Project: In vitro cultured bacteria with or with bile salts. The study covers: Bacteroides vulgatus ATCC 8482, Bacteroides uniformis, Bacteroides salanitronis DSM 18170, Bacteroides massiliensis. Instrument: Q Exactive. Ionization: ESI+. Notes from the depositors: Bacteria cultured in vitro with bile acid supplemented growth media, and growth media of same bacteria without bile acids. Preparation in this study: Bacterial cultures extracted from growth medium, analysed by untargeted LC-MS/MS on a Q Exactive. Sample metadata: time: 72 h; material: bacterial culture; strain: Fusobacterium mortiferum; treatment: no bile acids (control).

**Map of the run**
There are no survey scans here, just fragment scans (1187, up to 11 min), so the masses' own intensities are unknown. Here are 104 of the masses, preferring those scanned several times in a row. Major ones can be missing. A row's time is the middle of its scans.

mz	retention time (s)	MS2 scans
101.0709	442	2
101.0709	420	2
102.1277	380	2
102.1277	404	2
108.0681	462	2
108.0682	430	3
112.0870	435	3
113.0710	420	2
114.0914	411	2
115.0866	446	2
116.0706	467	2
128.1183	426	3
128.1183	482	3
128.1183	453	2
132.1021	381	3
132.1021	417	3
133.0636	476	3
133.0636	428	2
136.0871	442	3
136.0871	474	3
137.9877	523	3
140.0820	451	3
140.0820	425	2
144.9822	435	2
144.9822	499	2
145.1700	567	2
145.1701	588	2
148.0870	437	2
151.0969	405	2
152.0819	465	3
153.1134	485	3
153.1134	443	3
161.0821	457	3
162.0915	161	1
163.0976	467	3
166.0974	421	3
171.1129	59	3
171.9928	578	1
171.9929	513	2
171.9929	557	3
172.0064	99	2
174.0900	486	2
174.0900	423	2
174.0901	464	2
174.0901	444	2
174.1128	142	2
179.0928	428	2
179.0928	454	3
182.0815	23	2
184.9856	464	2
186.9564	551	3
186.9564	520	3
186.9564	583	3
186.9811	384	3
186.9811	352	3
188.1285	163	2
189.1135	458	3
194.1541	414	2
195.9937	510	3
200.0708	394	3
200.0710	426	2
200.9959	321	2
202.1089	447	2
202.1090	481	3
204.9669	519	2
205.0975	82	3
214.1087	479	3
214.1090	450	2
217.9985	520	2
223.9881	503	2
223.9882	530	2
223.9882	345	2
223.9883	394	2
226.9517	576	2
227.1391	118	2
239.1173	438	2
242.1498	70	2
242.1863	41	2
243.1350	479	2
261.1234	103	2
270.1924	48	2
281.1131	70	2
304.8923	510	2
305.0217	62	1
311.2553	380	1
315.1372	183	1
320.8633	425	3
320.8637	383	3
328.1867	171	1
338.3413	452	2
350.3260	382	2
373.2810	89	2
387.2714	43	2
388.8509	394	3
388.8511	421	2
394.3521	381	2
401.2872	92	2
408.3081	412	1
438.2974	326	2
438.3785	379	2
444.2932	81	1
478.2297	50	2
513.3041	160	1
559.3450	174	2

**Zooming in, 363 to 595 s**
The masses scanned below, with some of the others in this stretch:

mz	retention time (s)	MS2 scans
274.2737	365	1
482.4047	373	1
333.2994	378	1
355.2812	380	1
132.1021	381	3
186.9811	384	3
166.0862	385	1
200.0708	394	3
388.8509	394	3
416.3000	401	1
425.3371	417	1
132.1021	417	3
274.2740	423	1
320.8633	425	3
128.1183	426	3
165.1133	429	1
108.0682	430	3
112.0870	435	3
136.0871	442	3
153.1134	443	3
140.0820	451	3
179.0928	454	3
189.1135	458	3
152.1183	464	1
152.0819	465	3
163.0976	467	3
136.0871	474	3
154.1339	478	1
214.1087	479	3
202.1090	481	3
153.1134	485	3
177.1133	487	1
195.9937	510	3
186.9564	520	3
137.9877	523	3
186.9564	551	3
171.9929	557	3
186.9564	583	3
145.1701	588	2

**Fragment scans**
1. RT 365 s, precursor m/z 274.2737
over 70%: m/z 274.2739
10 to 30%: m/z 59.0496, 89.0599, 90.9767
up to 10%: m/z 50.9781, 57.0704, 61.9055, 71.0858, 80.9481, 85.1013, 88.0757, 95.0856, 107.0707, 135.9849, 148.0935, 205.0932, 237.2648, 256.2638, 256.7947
Composition C16H36NO2+; not identified further.
Peak assignments:
m/z 57.0704 C4H9+
m/z 59.0496 C3H7O+
m/z 71.0858 C5H11+
m/z 85.1013 C6H13+
m/z 88.0757 C4H10NO+
m/z 95.0856 C7H11+
m/z 256.2638 C16H34NO+
m/z 274.2739 C16H36NO2+ precursor
Structure candidates for C16H32O2 [M+NH4]+, most likely first:
0.23 Palmitic acid, CCCCCCCCCCCCCCCC(=O)O
0.07 Dodecyl isobutyrate, CCCCCCCCCCCCOC(=O)C(C)C
0.05 Dodecyl butyrate, CCCCCCCCCCCCOC(=O)CCC
0.65 not listed

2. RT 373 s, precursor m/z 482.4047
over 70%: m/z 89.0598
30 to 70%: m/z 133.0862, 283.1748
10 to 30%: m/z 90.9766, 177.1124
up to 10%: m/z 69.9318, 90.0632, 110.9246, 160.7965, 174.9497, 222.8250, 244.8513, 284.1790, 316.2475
C25H56NO7+; most likely C25H52O7 as [M+NH4]+. No structure assigned. Likely class: Organooxygen compounds.
Peak assignments:
m/z 283.1748 C12H27O7+
Structure candidates for C25H52O7 [M+NH4]+, most likely first:
0.28 CCCCCCCCCCCCCOCCOCCOCCOCCOCCOCCO
0.06 CCCCCCCCCCCC(C)OCCOCCOCCOCCOCCOCCO (in silico)
0.66 not listed

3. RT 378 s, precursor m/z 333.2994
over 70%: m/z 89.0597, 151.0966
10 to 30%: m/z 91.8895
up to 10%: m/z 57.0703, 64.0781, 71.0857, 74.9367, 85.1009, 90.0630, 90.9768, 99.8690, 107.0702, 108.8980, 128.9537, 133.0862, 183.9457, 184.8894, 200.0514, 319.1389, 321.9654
[M+H]+ of C19H40O4; a weak lead is 2-[2-(2-tridecoxyethoxy)ethoxy]ethanol, CCCCCCCCCCCCCOCCOCCOCCO or something close to it. Likely class: Organooxygen compounds.
Peak assignments:
m/z 57.0703 C4H9+
m/z 71.0857 C5H11+
m/z 85.1009 C6H13+
m/z 107.0702 C4H11O3+
m/z 151.0966 C6H15O4+

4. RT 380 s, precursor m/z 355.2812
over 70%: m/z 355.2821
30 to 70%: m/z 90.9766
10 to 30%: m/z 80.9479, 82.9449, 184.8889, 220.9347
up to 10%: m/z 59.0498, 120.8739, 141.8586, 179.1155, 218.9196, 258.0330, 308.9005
Comes out with scan 3, and together they fit one molecule, C19H40O4, as [M+H]+ there and [M+Na]+ here. The ion is then C19H40NaO4+.

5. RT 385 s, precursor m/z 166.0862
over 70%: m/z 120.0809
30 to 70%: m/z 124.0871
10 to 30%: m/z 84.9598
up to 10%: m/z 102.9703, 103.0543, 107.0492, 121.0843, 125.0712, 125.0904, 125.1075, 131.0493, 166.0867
[M+H]+ of C9H11NO2, probably Phenylalanine, NC(Cc1ccccc1)C(=O)O. Likely class: Carboxylic acids and derivatives.
Peak assignments:
m/z 120.0809 C8H10N+ phenylalanine immonium
m/z 166.0867 C9H12NO2+ precursor
Structure candidates for C9H11NO2 [M+H]+, most likely first:
0.88 Phenylalanine, NC(Cc1ccccc1)C(=O)O
0.12 not listed

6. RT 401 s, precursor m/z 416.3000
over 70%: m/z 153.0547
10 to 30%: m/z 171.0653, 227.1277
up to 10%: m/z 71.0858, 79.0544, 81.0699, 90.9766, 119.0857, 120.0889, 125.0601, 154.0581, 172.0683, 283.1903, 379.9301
Composition C22H42NO6+; not identified further. Likely class: Carboxylic acids and derivatives.
Peak assignments:
m/z 119.0857 C9H11+
m/z 153.0547 C8H9O3+
m/z 171.0653 C8H11O4+
m/z 227.1277 C12H19O4+

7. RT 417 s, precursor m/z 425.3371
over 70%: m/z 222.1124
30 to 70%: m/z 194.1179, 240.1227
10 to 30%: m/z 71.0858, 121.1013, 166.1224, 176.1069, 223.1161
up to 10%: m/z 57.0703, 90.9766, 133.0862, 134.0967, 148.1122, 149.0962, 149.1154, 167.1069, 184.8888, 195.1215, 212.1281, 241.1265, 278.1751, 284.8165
C24H45N2O4+; most likely C24H41NO4 as [M+NH4]+. No structure assigned.
Peak assignments:
m/z 57.0703 C4H9+
m/z 71.0858 C5H11+
m/z 121.1013 C9H13+
m/z 134.0967 C9H12N+
m/z 148.1122 C10H14N+
m/z 149.0962 C10H13O+
m/z 166.1224 C10H16NO+
m/z 167.1069 C10H15O2+
m/z 176.1069 C11H14NO+
m/z 194.1179 C11H16NO2+
m/z 212.1281 C11H18NO3+
m/z 222.1124 C12H16NO3+
m/z 240.1227 C12H18NO4+

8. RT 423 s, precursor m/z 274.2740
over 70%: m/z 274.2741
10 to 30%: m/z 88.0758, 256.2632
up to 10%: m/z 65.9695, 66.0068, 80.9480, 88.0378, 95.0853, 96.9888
Composition C16H36NO2+; not identified further.
Peak assignments:
m/z 88.0758 C4H10NO+
m/z 95.0853 C7H11+
m/z 256.2632 C16H34NO+
m/z 274.2741 C16H36NO2+ precursor

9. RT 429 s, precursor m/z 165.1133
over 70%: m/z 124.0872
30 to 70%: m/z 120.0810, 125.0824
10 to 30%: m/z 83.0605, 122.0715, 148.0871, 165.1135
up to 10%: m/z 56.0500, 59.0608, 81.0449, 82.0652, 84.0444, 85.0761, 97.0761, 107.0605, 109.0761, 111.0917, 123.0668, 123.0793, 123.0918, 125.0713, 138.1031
Composition C8H13N4+; not identified further.
Peak assignments:
m/z 81.0449 C4H5N2+
m/z 83.0605 C4H7N2+
m/z 107.0605 C6H7N2+
m/z 122.0715 C6H8N3+
m/z 123.0668 C5H7N4+
m/z 124.0872 C6H10N3+
m/z 125.0824 C5H9N4+
m/z 148.0871 C8H10N3+
m/z 165.1135 C8H13N4+ precursor

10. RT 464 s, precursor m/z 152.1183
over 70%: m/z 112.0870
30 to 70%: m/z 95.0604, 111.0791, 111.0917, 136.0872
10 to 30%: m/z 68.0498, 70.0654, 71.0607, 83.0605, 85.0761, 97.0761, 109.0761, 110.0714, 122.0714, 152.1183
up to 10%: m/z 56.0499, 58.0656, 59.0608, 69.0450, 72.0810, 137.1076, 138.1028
Ion formula probably C8H14N3+.
Peak assignments:
m/z 56.0499 C3H6N+
m/z 58.0656 C3H8N+
m/z 59.0608 C2H7N2+
m/z 68.0498 C4H6N+
m/z 69.0450 C3H5N2+
m/z 70.0654 C4H8N+
m/z 71.0607 C3H7N2+
m/z 72.0810 C4H10N+
m/z 83.0605 C4H7N2+
m/z 85.0761 C4H9N2+
m/z 95.0604 C5H7N2+
m/z 97.0761 C5H9N2+
m/z 109.0761 C6H9N2+
m/z 110.0714 C5H8N3+
m/z 111.0917 C6H11N2+
m/z 112.0870 C5H10N3+
m/z 122.0714 C6H8N3+
m/z 136.0872 C7H10N3+
m/z 138.1028 C7H12N3+
m/z 152.1183 C8H14N3+ precursor

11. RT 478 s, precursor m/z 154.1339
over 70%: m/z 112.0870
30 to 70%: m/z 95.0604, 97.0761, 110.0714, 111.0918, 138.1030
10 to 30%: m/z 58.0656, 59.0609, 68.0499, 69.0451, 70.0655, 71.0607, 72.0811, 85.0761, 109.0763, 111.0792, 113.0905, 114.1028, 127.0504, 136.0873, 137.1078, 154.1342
C8H16N3+; most likely C8H15N3 as [M+H]+. No structure assigned.
Peak assignments:
m/z 58.0656 C3H8N+
m/z 59.0609 C2H7N2+
m/z 68.0499 C4H6N+
m/z 69.0451 C3H5N2+
m/z 70.0655 C4H8N+
m/z 71.0607 C3H7N2+
m/z 72.0811 C4H10N+
m/z 85.0761 C4H9N2+
m/z 95.0604 C5H7N2+
m/z 97.0761 C5H9N2+
m/z 109.0763 C6H9N2+
m/z 110.0714 C5H8N3+
m/z 111.0918 C6H11N2+
m/z 112.0870 C5H10N3+
m/z 114.1028 C5H12N3+
m/z 137.1078 C8H13N2+
m/z 138.1030 C7H12N3+
m/z 154.1342 C8H16N3+ precursor

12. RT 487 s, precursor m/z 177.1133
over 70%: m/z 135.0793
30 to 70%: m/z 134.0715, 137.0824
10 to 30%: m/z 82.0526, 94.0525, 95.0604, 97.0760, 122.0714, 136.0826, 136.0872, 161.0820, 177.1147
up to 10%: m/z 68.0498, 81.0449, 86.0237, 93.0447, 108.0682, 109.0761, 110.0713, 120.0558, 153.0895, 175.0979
Ion formula probably C9H13N4+. A better scan would help confirm this.
Peak assignments:
m/z 68.0498 C4H6N+
m/z 81.0449 C4H5N2+
m/z 93.0447 C5H5N2+
m/z 94.0525 C5H6N2+•
m/z 95.0604 C5H7N2+
m/z 97.0760 C5H9N2+
m/z 109.0761 C6H9N2+
m/z 110.0713 C5H8N3+
m/z 120.0558 C6H6N3+
m/z 122.0714 C6H8N3+
m/z 134.0715 C7H8N3+
m/z 135.0793 C7H9N3+•
m/z 136.0872 C7H10N3+
m/z 137.0824 C6H9N4+
m/z 161.0820 C8H9N4+
m/z 177.1147 C9H13N4+ precursor

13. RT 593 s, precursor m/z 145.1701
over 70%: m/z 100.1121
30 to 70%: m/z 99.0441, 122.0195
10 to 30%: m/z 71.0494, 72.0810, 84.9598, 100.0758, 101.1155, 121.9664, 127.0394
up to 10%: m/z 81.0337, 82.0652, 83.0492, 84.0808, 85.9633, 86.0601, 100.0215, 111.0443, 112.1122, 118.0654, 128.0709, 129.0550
C8H21N2+; most likely C8H20N2 as [M+H]+. No structure assigned. Much of the strong signal is not assigned to this ion.

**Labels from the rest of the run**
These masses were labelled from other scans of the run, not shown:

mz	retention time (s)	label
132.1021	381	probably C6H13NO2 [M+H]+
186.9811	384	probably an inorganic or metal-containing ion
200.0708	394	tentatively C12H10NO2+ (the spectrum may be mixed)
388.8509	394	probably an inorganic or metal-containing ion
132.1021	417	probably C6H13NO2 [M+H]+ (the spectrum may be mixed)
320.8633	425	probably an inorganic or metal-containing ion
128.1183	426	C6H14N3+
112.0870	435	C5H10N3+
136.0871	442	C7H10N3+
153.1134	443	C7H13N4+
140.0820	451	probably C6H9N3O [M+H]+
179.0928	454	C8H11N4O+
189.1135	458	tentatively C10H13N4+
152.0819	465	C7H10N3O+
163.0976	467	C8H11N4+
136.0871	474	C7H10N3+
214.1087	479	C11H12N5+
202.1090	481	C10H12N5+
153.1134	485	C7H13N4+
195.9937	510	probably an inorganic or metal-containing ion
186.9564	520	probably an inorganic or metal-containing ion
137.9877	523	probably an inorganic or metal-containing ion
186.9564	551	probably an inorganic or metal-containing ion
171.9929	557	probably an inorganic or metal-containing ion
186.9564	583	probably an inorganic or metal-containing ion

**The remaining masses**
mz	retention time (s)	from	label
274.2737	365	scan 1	C16H36NO2+
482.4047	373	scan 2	probably C25H52O7 [M+NH4]+, in a PEG-type series, so probably a contaminant
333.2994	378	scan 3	tentatively 2-[2-(2-tridecoxyethoxy)ethoxy]ethanol or an isomer, C19H40O4 [M+H]+, usually a lab contaminant
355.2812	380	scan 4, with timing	probably [M+Na]+ of the molecule that gives 333.2994 (tentatively 2-[2-(2-tridecoxyethoxy)ethoxy]ethanol or an isomer), usually a lab contaminant
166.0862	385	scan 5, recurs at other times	likely Phenylalanine, C9H11NO2 [M+H]+ (perhaps background, or a peak's tail)
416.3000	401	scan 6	C22H42NO6+
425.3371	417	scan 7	probably C24H41NO4 [M+NH4]+
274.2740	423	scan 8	C16H36NO2+
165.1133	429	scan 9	C8H13N4+
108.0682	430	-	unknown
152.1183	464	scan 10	tentatively C8H14N3+
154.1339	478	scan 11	probably C8H15N3 [M+H]+
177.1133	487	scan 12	tentatively C9H13N4+
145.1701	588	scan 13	probably C8H20N2 [M+H]+ (the spectrum may be mixed)

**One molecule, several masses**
- At 378 s, 2 masses probably come from one molecule, tentatively 2-[2-(2-tridecoxyethoxy)ethoxy]ethanol or an isomer (C19H40O4), usually a lab contaminant: 333.2994 [M+H]+ and 355.2812 [M+Na]+.